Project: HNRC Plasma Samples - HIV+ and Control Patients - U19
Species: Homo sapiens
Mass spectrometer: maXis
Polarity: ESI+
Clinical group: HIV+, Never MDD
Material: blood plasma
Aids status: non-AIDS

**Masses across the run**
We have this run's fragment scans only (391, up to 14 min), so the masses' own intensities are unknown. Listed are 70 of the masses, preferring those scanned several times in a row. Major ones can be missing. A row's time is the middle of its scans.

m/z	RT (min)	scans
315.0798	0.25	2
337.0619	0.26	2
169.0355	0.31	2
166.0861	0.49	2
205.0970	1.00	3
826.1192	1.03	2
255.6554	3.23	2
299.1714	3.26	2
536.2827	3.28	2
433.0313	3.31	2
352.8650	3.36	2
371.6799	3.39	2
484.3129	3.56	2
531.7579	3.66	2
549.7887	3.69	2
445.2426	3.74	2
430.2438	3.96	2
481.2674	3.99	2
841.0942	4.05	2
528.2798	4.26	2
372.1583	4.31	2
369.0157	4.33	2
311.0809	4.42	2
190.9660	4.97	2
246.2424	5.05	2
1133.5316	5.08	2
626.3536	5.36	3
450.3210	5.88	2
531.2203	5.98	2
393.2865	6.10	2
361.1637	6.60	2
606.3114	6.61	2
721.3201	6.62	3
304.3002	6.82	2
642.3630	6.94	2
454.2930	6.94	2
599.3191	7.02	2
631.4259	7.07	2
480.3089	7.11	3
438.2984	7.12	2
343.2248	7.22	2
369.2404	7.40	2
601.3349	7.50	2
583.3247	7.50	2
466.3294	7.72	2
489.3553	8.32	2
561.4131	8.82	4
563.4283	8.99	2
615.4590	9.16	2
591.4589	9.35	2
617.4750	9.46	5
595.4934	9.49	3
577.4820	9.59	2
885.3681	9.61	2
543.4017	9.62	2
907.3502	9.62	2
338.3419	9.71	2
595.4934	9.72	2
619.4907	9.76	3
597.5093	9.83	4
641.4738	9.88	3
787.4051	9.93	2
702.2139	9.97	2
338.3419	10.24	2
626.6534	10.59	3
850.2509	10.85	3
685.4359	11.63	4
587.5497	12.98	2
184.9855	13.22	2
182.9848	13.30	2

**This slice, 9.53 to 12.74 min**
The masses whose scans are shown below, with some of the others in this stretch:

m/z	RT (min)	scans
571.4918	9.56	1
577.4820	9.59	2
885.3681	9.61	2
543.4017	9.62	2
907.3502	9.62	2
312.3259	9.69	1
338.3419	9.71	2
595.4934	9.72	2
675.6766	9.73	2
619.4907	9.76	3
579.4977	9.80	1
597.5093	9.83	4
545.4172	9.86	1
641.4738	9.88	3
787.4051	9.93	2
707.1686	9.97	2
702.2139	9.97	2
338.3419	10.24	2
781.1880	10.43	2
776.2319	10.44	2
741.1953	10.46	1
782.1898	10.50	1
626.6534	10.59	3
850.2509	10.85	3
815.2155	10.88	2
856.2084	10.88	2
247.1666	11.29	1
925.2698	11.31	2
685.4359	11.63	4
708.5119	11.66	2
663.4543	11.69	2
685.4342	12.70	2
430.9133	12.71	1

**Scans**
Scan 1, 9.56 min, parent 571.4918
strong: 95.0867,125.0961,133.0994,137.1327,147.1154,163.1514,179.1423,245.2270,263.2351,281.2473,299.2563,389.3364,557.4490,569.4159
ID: By mass alone: 137.1327 C10H17+, 125.0961 C8H13O+.

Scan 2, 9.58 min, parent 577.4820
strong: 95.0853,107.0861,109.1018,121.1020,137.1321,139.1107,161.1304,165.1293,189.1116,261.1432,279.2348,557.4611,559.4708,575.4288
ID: Ion formula probably C36H65O5+.

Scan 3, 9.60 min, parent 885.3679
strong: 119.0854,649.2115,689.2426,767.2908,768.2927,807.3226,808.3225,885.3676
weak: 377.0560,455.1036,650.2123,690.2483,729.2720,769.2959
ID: [M+H]+ of C53H58O8P2; best candidate, uncertain: CC(C)(c1ccccc1)c1ccc(OP2(=O)OCC3(CO2)COP(=O)(Oc2ccc(C(C)(C)c4ccccc4)cc2C(C)(C)c2ccccc2)OC3)c(C(C)(C)c2ccccc2)c1. (p = 0.55).
Assigned peaks: 119.0854 = C9H11+; 455.1036 = C27H20O5P+; 729.2720 = C41H47O8P2+; 768.2927 = C51H46O3P2+•; 807.3226 = C47H53O8P2+; 885.3676 = precursor
Chance of each structure for C53H58O8P2 [M+H]+: CC(C)(c1ccccc1)c1ccc(OP2(=O)OCC3(CO2)COP(=O)(Oc2ccc(C(C)(C)c4ccccc4)cc2C(C)(C)c2ccccc2)OC3)c(C(C)(C)c2ccccc2)c1 55%; other 45%

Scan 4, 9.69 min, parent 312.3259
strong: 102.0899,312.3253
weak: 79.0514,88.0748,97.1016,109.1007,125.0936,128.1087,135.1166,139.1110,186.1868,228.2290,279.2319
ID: Ion C20H42NO+, likely [M+H]+ of C20H41NO; structure open.

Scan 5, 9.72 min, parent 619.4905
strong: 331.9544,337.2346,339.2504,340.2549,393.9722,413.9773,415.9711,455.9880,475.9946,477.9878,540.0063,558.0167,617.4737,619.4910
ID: Ion formula probably C36H68NaO6+. Another ion of the same compound would help confirm this. Much of the strong signal is not assigned to this ion.

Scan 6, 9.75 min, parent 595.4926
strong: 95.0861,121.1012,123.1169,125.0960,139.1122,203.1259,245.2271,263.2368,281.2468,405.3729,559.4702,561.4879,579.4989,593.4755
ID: Ion formula probably C36H67O6+.
Assigned peaks: 95.0861 = C7H11+; 121.1012 = C9H13+; 123.1169 = C9H15+; 125.0960 = C8H13O+; 139.1122 = C9H15O+; 245.2271 = C18H29+; 263.2368 = C18H31O+; 281.2468 = C18H33O2+; 405.3729 = C27H49O2+; 559.4702 = C36H63O4+

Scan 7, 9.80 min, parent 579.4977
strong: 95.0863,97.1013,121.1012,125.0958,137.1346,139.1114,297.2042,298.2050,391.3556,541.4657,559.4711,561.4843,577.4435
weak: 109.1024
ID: Ion formula probably C36H67O5+.

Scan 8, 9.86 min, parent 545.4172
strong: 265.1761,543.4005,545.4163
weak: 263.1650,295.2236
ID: Ion formula probably C32H58NaO5+. (p = 0.60).
Assigned peaks: 263.1650 = C16H23O3+; 265.1761 = C14H26NaO3+; 295.2236 = C16H32NaO3+; 545.4163 = precursor

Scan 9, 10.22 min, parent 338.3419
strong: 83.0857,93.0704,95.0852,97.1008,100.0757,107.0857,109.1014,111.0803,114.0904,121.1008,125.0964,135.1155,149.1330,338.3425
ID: Composition C22H44NO+; not identified further. (p = 1.00). Likely class: Fatty Acyls.
Assigned peaks: 83.0857 = C6H11+; 93.0704 = C7H9+; 95.0852 = C7H11+; 97.1008 = C7H13+; 100.0757 = C5H10NO+; 107.0857 = C8H11+; 109.1014 = C8H13+; 111.0803 = C7H11O+; 114.0904 = C6H12NO+; 121.1008 = C9H13+; 125.0964 = C8H13O+; 149.1330 = C11H17+; 338.3425 = precursor

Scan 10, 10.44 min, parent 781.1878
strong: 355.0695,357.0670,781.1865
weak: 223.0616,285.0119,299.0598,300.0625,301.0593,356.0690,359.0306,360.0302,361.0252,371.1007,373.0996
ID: Reads as siloxane background ion. (p = 0.95)

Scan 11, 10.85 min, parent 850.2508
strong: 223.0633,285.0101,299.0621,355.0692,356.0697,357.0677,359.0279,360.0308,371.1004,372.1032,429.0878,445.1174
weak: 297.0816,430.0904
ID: Reads as siloxane background ion. (p = 0.95)

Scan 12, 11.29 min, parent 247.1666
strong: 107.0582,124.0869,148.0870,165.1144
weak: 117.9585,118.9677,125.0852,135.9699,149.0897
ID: Ion formula probably C12H19N6+. The call may need more than this one scan. (p = 0.66).
Assigned peaks: 124.0869 = C6H10N3+; 148.0870 = C8H10N3+

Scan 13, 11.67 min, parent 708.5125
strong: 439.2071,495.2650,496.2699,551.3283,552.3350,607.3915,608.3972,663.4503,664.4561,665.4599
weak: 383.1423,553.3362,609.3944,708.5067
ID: Tentative formulas, best first: C44H71NO4P+, score 0.09.

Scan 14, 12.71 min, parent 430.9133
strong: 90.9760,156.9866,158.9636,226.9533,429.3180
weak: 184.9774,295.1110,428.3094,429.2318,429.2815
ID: Reads as salt cluster ion. (p = 0.84)

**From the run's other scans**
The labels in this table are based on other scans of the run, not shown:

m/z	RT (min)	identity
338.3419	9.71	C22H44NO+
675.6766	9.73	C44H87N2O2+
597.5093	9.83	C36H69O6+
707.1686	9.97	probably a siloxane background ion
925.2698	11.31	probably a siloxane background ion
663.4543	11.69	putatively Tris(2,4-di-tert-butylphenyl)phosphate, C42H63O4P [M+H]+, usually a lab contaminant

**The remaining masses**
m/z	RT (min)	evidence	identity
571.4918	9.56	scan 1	not assigned
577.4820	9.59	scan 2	tentatively C36H65O5+
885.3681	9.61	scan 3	tentatively CC(C)(c1ccccc1)c1ccc(OP2(=O)OCC3(CO2)COP(=O)(Oc2ccc(C(C)(C)c4ccccc4)cc2C(C)(C)c2ccccc2)OC3)c(C(C)(C)c2ccccc2)c1, C53H58O8P2 [M+H]+, usually a lab contaminant
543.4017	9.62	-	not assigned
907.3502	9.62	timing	probably [M+Na]+ of the molecule that gives 885.3681 (C53H58O8P2), usually a lab contaminant
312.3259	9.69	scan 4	probably C20H41NO [M+H]+
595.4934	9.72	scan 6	tentatively C36H67O6+
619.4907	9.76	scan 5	tentatively C36H68NaO6+ (the spectrum may be mixed)
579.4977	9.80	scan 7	tentatively C36H67O5+
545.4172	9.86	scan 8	tentatively C32H58NaO5+
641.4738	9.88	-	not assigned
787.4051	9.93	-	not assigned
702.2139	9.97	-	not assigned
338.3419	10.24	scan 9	C22H44NO+
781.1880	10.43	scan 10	probably a siloxane background ion
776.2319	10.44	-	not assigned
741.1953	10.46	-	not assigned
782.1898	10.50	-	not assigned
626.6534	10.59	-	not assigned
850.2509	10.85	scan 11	probably a siloxane background ion
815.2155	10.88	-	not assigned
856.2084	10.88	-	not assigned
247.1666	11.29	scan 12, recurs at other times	tentatively C12H19N6+ (perhaps background, or a peak's tail)
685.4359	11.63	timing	probably [M+Na]+ of the molecule that gives 663.4543 (putatively Tris(2,4-di-tert-butylphenyl)phosphate), usually a lab contaminant
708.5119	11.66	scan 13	not assigned
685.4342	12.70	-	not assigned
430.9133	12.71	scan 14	probably a salt cluster ion

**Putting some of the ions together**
- At 9.61 min, 2 masses probably come from one molecule, tentatively CC(C)(c1ccccc1)c1ccc(OP2(=O)OCC3(CO2)COP(=O)(Oc2ccc(C(C)(C)c4ccccc4)cc2C(C)(C)c2ccccc2)OC3)c(C(C)(C)c2ccccc2)c1 (C53H58O8P2), usually a lab contaminant: 885.3681 [M+H]+ and 907.3502 [M+Na]+.
- At 11.69 min, 2 masses probably come from one molecule, putatively Tris(2,4-di-tert-butylphenyl)phosphate (C42H63O4P), usually a lab contaminant: 663.4543 [M+H]+ and 685.4359 [M+Na]+.